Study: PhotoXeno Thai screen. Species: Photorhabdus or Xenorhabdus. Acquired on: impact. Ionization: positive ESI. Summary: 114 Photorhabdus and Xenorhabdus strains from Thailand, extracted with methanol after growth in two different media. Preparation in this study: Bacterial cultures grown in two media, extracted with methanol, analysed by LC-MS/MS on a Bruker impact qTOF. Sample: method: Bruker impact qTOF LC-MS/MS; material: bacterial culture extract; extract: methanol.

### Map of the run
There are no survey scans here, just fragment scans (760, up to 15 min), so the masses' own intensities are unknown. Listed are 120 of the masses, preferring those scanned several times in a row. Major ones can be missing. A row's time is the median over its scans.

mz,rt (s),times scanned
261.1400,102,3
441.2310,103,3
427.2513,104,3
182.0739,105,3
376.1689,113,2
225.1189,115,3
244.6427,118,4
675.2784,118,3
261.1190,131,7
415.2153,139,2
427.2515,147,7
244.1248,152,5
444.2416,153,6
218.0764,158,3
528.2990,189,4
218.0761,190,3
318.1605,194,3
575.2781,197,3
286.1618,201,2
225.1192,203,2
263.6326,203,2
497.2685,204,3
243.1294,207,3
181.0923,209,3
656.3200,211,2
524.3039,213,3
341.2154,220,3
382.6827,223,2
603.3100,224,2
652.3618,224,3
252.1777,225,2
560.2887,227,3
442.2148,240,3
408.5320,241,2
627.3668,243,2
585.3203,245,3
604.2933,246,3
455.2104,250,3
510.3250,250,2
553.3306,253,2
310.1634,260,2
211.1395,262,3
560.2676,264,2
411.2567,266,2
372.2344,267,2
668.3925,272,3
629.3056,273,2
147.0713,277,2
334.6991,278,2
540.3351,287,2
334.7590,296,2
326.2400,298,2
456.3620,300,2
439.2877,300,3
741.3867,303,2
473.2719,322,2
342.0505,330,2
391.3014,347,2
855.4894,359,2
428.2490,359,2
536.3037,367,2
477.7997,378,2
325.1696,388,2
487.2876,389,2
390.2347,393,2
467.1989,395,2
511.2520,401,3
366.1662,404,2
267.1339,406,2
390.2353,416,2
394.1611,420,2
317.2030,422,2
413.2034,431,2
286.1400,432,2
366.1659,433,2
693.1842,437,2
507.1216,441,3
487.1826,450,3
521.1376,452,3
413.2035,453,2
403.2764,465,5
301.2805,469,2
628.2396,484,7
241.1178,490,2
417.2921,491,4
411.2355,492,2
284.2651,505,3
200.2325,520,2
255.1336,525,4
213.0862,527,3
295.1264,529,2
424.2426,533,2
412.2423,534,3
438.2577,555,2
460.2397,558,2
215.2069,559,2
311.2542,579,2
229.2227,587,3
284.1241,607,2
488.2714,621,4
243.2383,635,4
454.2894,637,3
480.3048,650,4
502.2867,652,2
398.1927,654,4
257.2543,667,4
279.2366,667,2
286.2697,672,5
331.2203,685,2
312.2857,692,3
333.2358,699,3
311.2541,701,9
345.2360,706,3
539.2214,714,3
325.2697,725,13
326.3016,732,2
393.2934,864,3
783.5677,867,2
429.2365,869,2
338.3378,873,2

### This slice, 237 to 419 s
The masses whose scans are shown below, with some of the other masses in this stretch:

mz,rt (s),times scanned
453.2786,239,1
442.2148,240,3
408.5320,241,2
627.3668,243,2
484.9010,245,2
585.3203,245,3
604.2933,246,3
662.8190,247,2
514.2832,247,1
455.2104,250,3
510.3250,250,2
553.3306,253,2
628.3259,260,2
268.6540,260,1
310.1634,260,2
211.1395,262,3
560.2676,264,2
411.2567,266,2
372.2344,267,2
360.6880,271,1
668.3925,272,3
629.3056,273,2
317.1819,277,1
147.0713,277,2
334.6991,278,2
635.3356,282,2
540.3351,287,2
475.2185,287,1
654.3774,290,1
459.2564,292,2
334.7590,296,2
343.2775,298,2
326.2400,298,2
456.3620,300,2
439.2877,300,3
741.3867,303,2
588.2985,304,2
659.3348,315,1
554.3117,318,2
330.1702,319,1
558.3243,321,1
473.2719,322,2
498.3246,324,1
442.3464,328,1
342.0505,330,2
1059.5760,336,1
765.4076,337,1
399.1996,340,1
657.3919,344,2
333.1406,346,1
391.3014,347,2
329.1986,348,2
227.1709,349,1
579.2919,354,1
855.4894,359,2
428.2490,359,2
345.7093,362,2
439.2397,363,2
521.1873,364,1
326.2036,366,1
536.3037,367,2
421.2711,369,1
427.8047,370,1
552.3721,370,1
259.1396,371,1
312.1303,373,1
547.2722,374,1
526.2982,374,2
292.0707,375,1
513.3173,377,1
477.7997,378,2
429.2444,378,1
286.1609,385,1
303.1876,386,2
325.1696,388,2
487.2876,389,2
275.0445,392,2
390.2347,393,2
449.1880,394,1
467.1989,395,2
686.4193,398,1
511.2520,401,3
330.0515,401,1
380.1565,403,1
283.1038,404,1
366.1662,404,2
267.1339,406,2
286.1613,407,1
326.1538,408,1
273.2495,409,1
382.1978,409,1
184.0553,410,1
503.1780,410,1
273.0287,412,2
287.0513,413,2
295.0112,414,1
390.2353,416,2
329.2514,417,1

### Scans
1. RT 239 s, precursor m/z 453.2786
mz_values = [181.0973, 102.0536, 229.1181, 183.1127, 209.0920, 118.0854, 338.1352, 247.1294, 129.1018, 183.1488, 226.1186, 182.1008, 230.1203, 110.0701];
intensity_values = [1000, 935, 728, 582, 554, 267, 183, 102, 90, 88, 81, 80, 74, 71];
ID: Small ions: 118.0854 C5H12NO2+, 102.0536 C4H8NO2+. No formula scored well. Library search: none.

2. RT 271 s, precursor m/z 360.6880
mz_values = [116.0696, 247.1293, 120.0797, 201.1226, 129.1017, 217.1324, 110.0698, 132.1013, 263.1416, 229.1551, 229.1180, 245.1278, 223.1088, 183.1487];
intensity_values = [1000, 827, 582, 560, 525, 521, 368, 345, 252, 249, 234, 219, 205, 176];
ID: Small ions: 116.0696 C5H10NO2+. No formula scored well. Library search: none.

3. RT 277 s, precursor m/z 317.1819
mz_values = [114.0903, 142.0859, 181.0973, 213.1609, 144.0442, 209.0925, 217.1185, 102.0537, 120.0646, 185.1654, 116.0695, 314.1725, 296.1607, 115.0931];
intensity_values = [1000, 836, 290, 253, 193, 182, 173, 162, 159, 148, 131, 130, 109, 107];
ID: Small ions: 116.0695 C5H10NO2+, 102.0537 C4H8NO2+. Tentative formulas, best first: C18H25N2O3+, score 0.09. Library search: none.

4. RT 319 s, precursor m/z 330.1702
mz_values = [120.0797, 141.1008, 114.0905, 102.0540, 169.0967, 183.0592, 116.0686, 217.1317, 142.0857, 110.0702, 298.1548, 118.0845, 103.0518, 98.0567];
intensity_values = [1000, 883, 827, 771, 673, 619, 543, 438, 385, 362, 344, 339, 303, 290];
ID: Small ions: 118.0845 C5H12NO2+, 116.0686 C5H10NO2+, 102.0540 C4H8NO2+. No formula scored well. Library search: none.

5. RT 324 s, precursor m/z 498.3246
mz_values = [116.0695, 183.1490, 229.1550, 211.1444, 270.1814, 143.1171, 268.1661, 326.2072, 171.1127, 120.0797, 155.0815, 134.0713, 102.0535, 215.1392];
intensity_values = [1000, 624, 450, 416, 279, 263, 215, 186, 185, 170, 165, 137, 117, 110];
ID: Ion C24H44N5O6+, likely [M+H]+ of C24H43N5O6; structure open. Estimated probability 0.76.
Peaks:
  m/z 183.1490 C10H19N2O+
  m/z 171.1127 C8H15N2O2+
  m/z 155.0815 C7H11N2O2+
  m/z 143.1171 C7H15N2O+
  m/z 134.0713 C7H8N3+
  m/z 116.0695 C5H10NO2+
  m/z 102.0535 C4H8NO2+

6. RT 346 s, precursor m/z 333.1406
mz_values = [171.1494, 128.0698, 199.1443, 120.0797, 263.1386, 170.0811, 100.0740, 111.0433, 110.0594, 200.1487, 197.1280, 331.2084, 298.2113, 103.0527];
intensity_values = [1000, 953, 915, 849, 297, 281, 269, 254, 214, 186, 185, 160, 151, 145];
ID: Tentative formulas, best first: C17H21N2O5+, score 0.11. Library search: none.

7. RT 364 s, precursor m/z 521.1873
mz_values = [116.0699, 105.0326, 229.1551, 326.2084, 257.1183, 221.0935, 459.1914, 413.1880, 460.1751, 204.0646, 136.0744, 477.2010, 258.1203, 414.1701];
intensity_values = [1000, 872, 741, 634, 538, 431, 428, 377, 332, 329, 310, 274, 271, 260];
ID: Precursor loses CO2 to 477.2010. Small ions: 116.0699 C5H10NO2+. No formula scored well. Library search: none.

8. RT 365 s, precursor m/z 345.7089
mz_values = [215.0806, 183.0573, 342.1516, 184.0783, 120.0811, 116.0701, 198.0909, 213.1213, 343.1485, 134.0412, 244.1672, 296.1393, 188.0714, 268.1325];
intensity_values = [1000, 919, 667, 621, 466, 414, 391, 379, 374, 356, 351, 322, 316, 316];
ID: Small ions: 116.0701 C5H10NO2+. No formula scored well. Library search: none.

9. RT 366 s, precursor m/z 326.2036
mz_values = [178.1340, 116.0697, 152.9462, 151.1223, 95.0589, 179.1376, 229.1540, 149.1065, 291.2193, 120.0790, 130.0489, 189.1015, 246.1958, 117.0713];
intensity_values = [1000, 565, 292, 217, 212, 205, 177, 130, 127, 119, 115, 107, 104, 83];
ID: Best ion formula, uncertain: C16H28N3O4+. A better scan would help confirm this. Estimated probability 0.74.
Peaks:
  m/z 246.1958 C15H24N3+ loss of CH4O4
  m/z 229.1540 C11H21N2O3+ loss of C5H7NO
  m/z 178.1340 C10H16N3+ loss of C6H12O4
  m/z 151.1223 C9H15N2+ loss of C7H13NO4
  m/z 149.1065 C9H13N2+ loss of C7H15NO4
  m/z 130.0489 C5H8NO3+ loss of C11H20N2O
  m/z 116.0697 C5H10NO2+
  m/z 95.0589 C5H7N2+

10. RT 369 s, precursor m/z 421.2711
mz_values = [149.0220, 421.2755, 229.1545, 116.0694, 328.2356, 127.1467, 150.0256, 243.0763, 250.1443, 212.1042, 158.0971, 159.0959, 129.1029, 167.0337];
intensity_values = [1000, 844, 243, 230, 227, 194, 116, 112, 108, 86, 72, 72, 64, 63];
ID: Small ions: 127.1467 C9H19+, 116.0694 C5H10NO2+. No formula scored well. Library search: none.

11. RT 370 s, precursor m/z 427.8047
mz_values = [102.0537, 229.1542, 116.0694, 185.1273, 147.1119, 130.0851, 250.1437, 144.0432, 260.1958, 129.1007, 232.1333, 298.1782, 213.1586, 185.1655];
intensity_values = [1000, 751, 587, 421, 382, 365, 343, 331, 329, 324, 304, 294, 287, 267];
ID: Small ions: 116.0694 C5H10NO2+, 102.0537 C4H8NO2+. No formula scored well. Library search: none.

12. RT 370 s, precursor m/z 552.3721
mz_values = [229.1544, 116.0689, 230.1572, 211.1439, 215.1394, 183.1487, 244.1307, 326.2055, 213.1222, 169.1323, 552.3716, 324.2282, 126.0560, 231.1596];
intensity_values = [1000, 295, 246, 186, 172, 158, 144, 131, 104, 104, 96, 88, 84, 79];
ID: Best ion formula, uncertain: C28H50N5O6+. Estimated probability 0.71.
Peaks:
  m/z 552.3716 precursor
  m/z 326.2055 C16H28N3O4+
  m/z 324.2282 C17H30N3O3+
  m/z 244.1307 C15H18NO2+
  m/z 229.1544 C11H21N2O3+
  m/z 213.1222 C10H17N2O3+
  m/z 211.1439 C11H19N2O2+
  m/z 183.1487 C10H19N2O+
  m/z 169.1323 C9H17N2O+
  m/z 126.0560 C6H8NO2+
  m/z 116.0689 C5H10NO2+

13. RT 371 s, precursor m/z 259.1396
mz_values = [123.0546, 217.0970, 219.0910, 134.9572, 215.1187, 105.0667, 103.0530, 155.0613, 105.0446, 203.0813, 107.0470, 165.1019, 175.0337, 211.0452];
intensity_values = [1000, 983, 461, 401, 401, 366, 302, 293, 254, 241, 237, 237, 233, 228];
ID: Tentatively lumizinone A, CC(C)Cc1ncc(Cc2ccc(O)cc2)[nH]c1=O (C15H18N2O2, [M+H]+). A better scan would help confirm this. Estimated probability 0.69.
Chance of each structure for C15H18N2O2 [M+H]+:
  69% lumizinone A, CC(C)Cc1ncc(Cc2ccc(O)cc2)[nH]c1=O
  31% something else
Peaks:
  m/z 217.0970 C12H13N2O2+ loss of C3H6
  m/z 215.1187 C13H15N2O+ loss of C2H4O
  m/z 203.0813 C11H11N2O2+ loss of C4H8
  m/z 165.1019 C9H13N2O+ loss of C6H6O
  m/z 155.0613 C10H7N2+ loss of C5H12O2
  m/z 123.0546 C6H7N2O+ loss of C9H12O
  m/z 107.0470 C7H7O+ loss of C8H12N2O
  m/z 105.0667 C3H9N2O2+ loss of C12H10
  m/z 105.0446 C6H5N2+ loss of C9H14O2
  m/z 103.0530 C8H7+ loss of C7H12N2O2

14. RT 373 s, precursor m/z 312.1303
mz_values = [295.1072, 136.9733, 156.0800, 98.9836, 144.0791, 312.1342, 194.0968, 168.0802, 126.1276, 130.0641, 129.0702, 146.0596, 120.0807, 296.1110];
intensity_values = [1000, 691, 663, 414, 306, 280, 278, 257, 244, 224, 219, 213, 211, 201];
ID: Best ion formula, uncertain: C17H18N3O3+. A better scan would help confirm this. Estimated probability 0.87.
Peaks:
  m/z 312.1342 precursor
  m/z 295.1072 C17H15N2O3+ loss of NH3
  m/z 194.0968 C14H12N+ loss of C3H6N2O3
  m/z 168.0802 C12H10N+ loss of C5H8N2O3
  m/z 156.0800 C11H10N+ loss of C6H8N2O3
  m/z 146.0596 C9H8NO+ loss of C8H10N2O2
  m/z 144.0791 C10H10N+ loss of C7H8N2O3
  m/z 130.0641 C9H8N+ loss of C8H10N2O3
  m/z 129.0702 C10H9+ loss of C7H9N3O3

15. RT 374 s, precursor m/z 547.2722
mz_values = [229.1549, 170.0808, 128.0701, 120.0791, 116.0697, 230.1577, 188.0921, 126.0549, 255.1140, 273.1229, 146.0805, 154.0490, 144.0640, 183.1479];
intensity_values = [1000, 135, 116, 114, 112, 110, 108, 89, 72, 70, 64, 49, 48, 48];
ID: Ion C27H39N4O8+, likely [M+H]+ of C27H38N4O8; structure open. Estimated probability 0.81.
Peaks:
  m/z 188.0921 C8H14NO4+
  m/z 183.1479 C10H19N2O+
  m/z 170.0808 C8H12NO3+
  m/z 154.0490 C7H8NO3+
  m/z 146.0805 C6H12NO3+
  m/z 144.0640 C6H10NO3+
  m/z 128.0701 C6H10NO2+
  m/z 126.0549 C6H8NO2+
  m/z 116.0697 C5H10NO2+

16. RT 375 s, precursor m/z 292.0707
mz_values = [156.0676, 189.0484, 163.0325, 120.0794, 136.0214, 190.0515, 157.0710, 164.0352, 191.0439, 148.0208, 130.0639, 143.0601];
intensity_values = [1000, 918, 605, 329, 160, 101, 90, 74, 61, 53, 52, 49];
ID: Tentative formulas, best first: C13H14N3O3S+, score 0.15. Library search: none.

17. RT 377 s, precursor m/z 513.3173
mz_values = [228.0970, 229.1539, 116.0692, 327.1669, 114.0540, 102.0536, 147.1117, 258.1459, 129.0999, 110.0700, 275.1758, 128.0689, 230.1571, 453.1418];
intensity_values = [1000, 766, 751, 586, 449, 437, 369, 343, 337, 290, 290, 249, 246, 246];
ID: Small ions: 116.0692 C5H10NO2+, 102.0536 C4H8NO2+. No formula scored well. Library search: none.

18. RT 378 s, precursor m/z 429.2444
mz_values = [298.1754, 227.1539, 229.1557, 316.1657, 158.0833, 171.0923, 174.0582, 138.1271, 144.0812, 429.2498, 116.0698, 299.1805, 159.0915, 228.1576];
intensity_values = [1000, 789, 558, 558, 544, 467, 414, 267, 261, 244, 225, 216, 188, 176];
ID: Ion C23H33N4O4+, likely [M+H]+ of C23H32N4O4; structure open. Estimated probability 0.76.
Peaks:
  m/z 429.2498 precursor
  m/z 227.1539 C15H19N2+
  m/z 171.0923 C11H11N2+
  m/z 159.0915 C10H11N2+
  m/z 144.0812 C10H10N+
  m/z 138.1271 C9H16N+
  m/z 116.0698 C5H10NO2+

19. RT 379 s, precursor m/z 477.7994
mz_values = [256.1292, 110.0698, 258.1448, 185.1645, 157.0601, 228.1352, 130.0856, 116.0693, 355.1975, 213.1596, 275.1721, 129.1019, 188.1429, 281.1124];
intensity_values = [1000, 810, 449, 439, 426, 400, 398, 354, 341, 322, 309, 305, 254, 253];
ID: Small ions: 116.0693 C5H10NO2+. No formula scored well. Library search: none.

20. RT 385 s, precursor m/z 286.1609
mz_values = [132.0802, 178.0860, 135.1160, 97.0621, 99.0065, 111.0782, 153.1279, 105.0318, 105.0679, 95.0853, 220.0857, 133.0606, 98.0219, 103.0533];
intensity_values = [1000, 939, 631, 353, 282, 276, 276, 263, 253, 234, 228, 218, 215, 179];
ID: Best ion formula, uncertain: C14H24NO5+. This ion alone may not settle the call.

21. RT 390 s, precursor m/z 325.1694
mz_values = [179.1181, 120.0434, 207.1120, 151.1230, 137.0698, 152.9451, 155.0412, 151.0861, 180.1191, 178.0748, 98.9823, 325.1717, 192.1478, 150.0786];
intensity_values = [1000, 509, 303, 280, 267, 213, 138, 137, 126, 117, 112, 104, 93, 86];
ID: Ion C14H26N2NaO5+, likely [M+Na]+ of C14H26N2O5; structure open. A better scan would help confirm this. Estimated probability 0.81.
Chance of each structure for C14H26N2O5 [M+Na]+:
  12% 3-hydroxydecanoyl asparagine, CCCCCCCC(O)CC(=O)NC(CC(N)=O)C(=O)O (in silico)
  88% something else
Peaks:
  m/z 325.1717 precursor
  m/z 207.1120 C11H15N2O2+
  m/z 179.1181 C10H15N2O+
  m/z 155.0412 C4H8N2NaO3+ loss of C10H18O2
  m/z 151.1230 C9H15N2+ loss of C5H11NaO5
  m/z 151.0861 C8H11N2O+
  m/z 137.0698 C7H9N2O+
  m/z 120.0434 C7H6NO+

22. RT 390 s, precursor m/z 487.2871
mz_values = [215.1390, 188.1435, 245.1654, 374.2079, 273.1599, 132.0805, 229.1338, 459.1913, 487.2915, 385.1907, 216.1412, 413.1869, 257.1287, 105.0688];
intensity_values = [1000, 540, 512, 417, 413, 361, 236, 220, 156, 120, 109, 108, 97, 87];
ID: Ion C26H39N4O5+, likely [M+H]+ of C26H38N4O5; structure open. Estimated probability 0.76.
Peaks:
  m/z 487.2915 precursor
  m/z 273.1599 C16H21N2O2+
  m/z 245.1654 C15H21N2O+
  m/z 229.1338 C14H17N2O+
  m/z 215.1390 C10H19N2O3+
  m/z 188.1435 C13H18N+
  m/z 132.0805 C9H10N+
  m/z 105.0688 C8H9+

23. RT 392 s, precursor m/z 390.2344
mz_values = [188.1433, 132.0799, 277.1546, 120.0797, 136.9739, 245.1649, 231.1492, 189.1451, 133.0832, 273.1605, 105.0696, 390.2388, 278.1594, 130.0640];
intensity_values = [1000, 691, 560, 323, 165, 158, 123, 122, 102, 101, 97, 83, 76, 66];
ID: Best ion formula, uncertain: C21H32N3O4+. Estimated probability 0.78.
Peaks:
  m/z 390.2388 precursor
  m/z 273.1605 C16H21N2O2+ loss of C5H11NO2
  m/z 245.1649 C15H21N2O+ loss of C6H11NO3
  m/z 231.1492 C14H19N2O+ loss of C7H13NO3
  m/z 188.1433 C13H18N+
  m/z 132.0799 C9H10N+
  m/z 130.0640 C9H8N+
  m/z 105.0696 C8H9+

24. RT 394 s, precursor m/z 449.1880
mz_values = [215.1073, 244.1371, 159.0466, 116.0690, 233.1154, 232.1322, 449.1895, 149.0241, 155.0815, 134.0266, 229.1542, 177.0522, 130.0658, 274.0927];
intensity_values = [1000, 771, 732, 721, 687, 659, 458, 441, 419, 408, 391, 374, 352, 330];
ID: [M+H]+ of C22H28N2O8; a weak lead is CC(=O)NC1CC(=O)OC1C(O)C(=O)NC(CC(C)C)C1Cc2cccc(O)c2C(=O)O1 or something close to it. A better scan would help confirm this. Estimated probability 0.51.
Chance of each structure for C22H28N2O8 [M+H]+:
  34% CC(=O)NC1CC(=O)OC1C(O)C(=O)NC(CC(C)C)C1Cc2cccc(O)c2C(=O)O1
  66% something else
Peaks:
  m/z 449.1895 precursor
  m/z 233.1154 C14H17O3+
  m/z 232.1322 C14H18NO2+
  m/z 229.1542 C11H21N2O3+
  m/z 215.1073 C14H15O2+
  m/z 177.0522 C10H9O3+
  m/z 155.0815 C7H11N2O2+
  m/z 149.0241 C8H5O3+
  m/z 130.0658 C9H8N+
  m/z 116.0690 C5H10NO2+

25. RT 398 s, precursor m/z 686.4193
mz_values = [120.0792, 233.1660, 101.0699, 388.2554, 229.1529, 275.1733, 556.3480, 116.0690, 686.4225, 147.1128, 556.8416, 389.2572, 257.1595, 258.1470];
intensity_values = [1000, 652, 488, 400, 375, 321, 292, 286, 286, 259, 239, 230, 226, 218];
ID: Small ions: 116.0690 C5H10NO2+, 101.0699 C4H9N2O+. No formula scored well. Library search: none.

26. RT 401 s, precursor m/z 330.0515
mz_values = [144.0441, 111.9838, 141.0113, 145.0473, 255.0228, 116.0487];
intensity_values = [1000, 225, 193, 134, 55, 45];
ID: [M+H]+ of C15H11N3O4S, probably Indolokine A3, O=C(O)CNC(=O)c1csc(C(=O)c2c[nH]c3ccccc23)n1. Estimated probability 0.79. Likely class: Carboxylic acids and derivatives.
Chance of each structure for C15H11N3O4S [M+H]+:
  79% Indolokine A3, O=C(O)CNC(=O)c1csc(C(=O)c2c[nH]c3ccccc23)n1
  21% something else
Peaks:
  m/z 255.0228 C13H7N2O2S+ (*C(=O)c1csc(C(=O)c2c[nH]c3ccccc23)n1)
  m/z 144.0441 C9H6NO+ (*C(=O)c1c[nH]c2ccccc12)
  m/z 141.0113 C5H5N2OS+ loss of C10H7NO3
  m/z 116.0487 C8H6N+ (*c1c[nH]c2ccccc12)
  m/z 111.9838 C4H2NOS+

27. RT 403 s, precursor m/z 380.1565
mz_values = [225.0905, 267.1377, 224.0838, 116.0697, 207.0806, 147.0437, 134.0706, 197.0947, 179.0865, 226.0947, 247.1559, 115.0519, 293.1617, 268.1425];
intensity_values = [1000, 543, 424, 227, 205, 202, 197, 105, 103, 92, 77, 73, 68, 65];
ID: Small ions: 116.0697 C5H10NO2+. Tentative formulas, best first: C21H22N3O4+, score 0.26. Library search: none.

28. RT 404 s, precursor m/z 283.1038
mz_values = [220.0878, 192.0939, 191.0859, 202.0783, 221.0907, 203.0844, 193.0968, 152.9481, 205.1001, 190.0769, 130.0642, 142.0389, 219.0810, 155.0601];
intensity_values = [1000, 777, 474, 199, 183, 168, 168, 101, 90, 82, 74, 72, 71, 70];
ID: Likely calcium adduct ion: CaC13H23O2S+. Estimated probability 0.59.

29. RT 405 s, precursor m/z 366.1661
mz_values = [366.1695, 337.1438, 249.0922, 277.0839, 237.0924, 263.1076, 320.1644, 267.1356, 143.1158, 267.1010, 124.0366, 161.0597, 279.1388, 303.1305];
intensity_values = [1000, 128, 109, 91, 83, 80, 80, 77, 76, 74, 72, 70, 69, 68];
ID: Best ion formula, uncertain: C22H24NO4+. A better scan would help confirm this. Estimated probability 0.76.
Peaks:
  m/z 366.1695 precursor
  m/z 337.1438 C21H21O4+ loss of CH3N
  m/z 320.1644 C21H22NO2+ loss of CH2O2
  m/z 279.1388 C19H19O2+ loss of C3H5NO2
  m/z 277.0839 C18H13O3+ loss of C4H11NO
  m/z 267.1356 C18H19O2+ loss of C4H5NO2
  m/z 267.1010 C17H15O3+ loss of C5H9NO
  m/z 263.1076 C18H15O2+ loss of C4H9NO2
  m/z 249.0922 C17H13O2+ loss of C5H11NO2
  m/z 237.0924 C16H13O2+ loss of C6H11NO2
  m/z 161.0597 C10H9O2+

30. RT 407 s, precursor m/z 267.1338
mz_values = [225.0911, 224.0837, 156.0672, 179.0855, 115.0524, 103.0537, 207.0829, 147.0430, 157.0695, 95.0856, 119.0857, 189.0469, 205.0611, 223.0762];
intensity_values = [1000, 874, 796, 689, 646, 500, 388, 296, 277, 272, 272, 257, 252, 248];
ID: Small ions: 95.0856 C7H11+. No formula scored well. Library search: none.

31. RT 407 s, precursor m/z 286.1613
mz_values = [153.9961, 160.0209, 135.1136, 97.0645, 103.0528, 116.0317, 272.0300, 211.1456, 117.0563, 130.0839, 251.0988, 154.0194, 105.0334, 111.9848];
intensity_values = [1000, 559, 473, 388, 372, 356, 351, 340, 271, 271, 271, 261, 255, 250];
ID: Best ion formula, uncertain: C14H24NO5+. This ion alone may not settle the call. Much of the strong signal is not assigned to this ion.

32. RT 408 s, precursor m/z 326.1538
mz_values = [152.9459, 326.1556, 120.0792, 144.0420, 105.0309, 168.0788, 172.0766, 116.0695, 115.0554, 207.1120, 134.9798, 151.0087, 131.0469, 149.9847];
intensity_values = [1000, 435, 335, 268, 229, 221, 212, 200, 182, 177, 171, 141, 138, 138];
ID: Ion C14H25NNaO6+, likely [M+Na]+ of C14H25NO6; structure open. Estimated probability 0.88. Likely class: Carboxylic acids and derivatives. This ion alone may not settle the call.
Peaks:
  m/z 326.1556 precursor
  m/z 172.0766 C11H10NO+
  m/z 116.0695 C5H10NO2+
  m/z 115.0554 C9H7+
  m/z 105.0309 C5H6NaO+

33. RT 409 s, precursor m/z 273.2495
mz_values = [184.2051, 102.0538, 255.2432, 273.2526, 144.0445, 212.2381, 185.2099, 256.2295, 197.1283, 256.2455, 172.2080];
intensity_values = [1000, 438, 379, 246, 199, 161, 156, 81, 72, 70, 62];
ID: Best ion formula, uncertain: C15H33N2O2+. Estimated probability 0.73.
Peaks:
  m/z 273.2526 precursor
  m/z 255.2432 C15H31N2O+ loss of H2O
  m/z 212.2381 C14H30N+ loss of CH3NO2
  m/z 184.2051 C12H26N+ loss of C3H7NO2
  m/z 102.0538 C4H8NO2+ loss of C11H25N

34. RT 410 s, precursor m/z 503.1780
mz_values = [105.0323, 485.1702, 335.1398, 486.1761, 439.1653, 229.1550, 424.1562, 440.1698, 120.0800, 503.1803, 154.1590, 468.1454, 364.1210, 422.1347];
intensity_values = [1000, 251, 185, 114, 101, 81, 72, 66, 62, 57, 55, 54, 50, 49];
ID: Ion C28H27N2O7+, likely [M+H]+ of C28H26N2O7; structure open. Estimated probability 0.74.
Peaks:
  m/z 503.1803 precursor
  m/z 485.1702 C28H25N2O6+ loss of H2O
  m/z 468.1454 C28H22NO6+ loss of H2O + NH3
  m/z 439.1653 C27H23N2O4+ loss of CH2O2 + H2O
  m/z 424.1562 C27H22NO4+ loss of CH5NO3
  m/z 422.1347 C27H20NO4+
  m/z 105.0323 C7H5O+

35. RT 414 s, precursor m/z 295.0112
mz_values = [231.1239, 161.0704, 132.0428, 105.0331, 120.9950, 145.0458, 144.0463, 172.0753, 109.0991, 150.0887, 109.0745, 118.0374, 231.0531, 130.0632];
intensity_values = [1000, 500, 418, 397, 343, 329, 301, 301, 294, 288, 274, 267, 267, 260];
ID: Ion formula C13H8N2NaO3S+; adduct and structure open. This ion alone may not settle the call. Much of the strong signal is not assigned to this ion.

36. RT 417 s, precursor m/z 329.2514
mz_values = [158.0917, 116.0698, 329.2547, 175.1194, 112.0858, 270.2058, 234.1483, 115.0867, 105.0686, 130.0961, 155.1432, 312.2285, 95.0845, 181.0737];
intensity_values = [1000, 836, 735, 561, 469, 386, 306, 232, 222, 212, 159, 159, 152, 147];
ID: Formula C16H32N4O3, ion [M+H]+. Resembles C10:0 N-Acyl Arginine (CCCCCCCCCC(=O)NC(CCCN=C(N)N)C(=O)O) but not peak for peak; possibly an isomer.
Peaks:
  m/z 329.2547 precursor
  m/z 312.2285 C16H30N3O3+ loss of NH3
  m/z 270.2058 C15H28NO3+ loss of CH5N3
  m/z 158.0917 C6H12N3O2+ loss of C10H21NO
  m/z 155.1432 C10H19O+ loss of C6H14N4O2
  m/z 130.0961 C5H12N3O+ loss of C11H21NO2
  m/z 116.0698 C5H10NO2+
  m/z 115.0867 C5H11N2O+
  m/z 112.0858 C5H10N3+
  m/z 95.0845 C7H11+

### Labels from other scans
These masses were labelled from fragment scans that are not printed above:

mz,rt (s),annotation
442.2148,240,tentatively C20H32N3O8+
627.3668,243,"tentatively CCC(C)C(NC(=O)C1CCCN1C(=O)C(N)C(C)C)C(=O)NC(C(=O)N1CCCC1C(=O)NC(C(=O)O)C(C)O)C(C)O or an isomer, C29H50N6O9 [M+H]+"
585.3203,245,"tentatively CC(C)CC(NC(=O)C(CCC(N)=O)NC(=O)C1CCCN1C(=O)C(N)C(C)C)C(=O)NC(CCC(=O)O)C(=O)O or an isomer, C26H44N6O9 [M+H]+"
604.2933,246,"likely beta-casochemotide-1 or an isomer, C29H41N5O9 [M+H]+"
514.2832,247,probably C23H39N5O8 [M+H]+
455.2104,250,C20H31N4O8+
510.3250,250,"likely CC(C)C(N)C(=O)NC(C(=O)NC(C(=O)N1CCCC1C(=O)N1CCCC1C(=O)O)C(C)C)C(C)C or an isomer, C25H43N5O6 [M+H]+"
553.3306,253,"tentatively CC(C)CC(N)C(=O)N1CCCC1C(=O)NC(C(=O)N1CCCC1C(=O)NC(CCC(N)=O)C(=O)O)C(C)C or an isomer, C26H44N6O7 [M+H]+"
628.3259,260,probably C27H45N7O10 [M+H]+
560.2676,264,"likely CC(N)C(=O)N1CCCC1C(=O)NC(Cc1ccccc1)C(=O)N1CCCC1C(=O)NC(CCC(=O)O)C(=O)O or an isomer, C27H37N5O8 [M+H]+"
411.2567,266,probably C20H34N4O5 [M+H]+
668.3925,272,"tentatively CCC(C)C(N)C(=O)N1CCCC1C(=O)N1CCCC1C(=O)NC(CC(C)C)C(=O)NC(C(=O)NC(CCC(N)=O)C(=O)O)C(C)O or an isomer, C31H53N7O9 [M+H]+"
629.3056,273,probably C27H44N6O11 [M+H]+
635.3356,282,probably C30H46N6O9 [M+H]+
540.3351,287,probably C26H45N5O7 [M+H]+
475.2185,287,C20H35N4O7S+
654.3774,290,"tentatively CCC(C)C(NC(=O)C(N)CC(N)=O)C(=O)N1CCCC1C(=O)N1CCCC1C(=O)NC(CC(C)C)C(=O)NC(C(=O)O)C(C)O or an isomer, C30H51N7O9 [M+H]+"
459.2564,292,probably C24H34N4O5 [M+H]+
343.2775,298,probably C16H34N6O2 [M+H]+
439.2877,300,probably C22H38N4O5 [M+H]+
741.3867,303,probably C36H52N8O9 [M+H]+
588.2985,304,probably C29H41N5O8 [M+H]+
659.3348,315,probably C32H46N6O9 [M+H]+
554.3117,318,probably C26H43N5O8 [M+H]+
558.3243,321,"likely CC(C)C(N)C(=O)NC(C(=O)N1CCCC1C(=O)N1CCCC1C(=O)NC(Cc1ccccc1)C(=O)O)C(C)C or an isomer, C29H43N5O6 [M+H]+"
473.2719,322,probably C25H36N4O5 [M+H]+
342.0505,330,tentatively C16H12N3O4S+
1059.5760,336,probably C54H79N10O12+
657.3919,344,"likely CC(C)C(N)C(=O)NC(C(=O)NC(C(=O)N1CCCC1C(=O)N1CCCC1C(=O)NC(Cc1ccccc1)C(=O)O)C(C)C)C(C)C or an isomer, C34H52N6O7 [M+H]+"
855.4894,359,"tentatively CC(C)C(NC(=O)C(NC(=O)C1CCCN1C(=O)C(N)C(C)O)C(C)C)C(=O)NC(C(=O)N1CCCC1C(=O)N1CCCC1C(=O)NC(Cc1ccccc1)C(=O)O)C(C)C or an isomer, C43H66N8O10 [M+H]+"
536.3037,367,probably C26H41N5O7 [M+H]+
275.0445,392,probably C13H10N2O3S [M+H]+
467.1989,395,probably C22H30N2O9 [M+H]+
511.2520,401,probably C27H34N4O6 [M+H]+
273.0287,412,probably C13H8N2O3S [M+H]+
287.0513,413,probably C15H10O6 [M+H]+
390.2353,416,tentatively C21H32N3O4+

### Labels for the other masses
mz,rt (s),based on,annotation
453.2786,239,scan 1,unassigned
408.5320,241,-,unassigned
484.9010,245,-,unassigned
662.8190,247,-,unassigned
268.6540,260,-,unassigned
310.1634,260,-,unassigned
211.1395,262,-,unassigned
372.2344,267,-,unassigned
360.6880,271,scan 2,unassigned
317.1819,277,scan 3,unassigned
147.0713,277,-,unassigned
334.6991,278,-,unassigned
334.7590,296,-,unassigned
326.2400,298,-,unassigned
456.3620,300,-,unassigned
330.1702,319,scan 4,unassigned
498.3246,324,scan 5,probably C24H43N5O6 [M+H]+
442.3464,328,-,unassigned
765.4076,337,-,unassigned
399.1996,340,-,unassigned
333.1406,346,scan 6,unassigned
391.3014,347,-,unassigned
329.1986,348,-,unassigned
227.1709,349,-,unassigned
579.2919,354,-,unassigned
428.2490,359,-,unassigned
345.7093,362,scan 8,unassigned
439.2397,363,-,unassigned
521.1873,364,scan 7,unassigned
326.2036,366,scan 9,tentatively C16H28N3O4+
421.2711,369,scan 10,unassigned
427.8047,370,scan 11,unassigned
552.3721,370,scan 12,tentatively C28H50N5O6+
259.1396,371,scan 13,"tentatively lumizinone A, C15H18N2O2 [M+H]+"
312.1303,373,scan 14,tentatively C17H18N3O3+
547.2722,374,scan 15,probably C27H38N4O8 [M+H]+
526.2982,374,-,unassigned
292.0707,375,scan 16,unassigned
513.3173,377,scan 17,unassigned
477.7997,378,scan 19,unassigned
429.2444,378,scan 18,probably C23H32N4O4 [M+H]+
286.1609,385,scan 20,tentatively C14H24NO5+
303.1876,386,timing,probably [M+H]+ of the molecule that gives 325.1696 (C14H26N2O5)
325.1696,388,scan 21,probably C14H26N2O5 [M+Na]+
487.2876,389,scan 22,probably C26H38N4O5 [M+H]+
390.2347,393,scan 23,tentatively C21H32N3O4+
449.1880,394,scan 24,"tentatively CC(=O)NC1CC(=O)OC1C(O)C(=O)NC(CC(C)C)C1Cc2cccc(O)c2C(=O)O1 or an isomer, C22H28N2O8 [M+H]+"
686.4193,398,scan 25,unassigned
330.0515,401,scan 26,"likely Indolokine A3, C15H11N3O4S [M+H]+"
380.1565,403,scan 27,unassigned
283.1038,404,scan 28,probably a calcium adduct ion
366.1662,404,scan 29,tentatively C22H24NO4+
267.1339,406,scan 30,unassigned
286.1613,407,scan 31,tentatively C14H24NO5+ (the spectrum may be mixed)
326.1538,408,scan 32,probably C14H25NO6 [M+Na]+
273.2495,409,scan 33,tentatively C15H33N2O2+
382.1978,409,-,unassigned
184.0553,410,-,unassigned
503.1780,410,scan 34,probably C28H26N2O7 [M+H]+
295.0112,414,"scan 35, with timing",probably [M+Na]+ of the molecule that gives 273.0287 (C13H8N2O3S)
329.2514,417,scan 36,"tentatively C10:0 N-Acyl Arginine or an isomer, C16H32N4O3 [M+H]+"

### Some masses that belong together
- At 388 s, 2 masses probably come from one molecule, C14H26N2O5: 325.1696 [M+Na]+ and 303.1876 [M+H]+.
- At 412 s, 2 masses probably come from one molecule, C13H8N2O3S: 273.0287 [M+H]+ and 295.0112 [M+Na]+.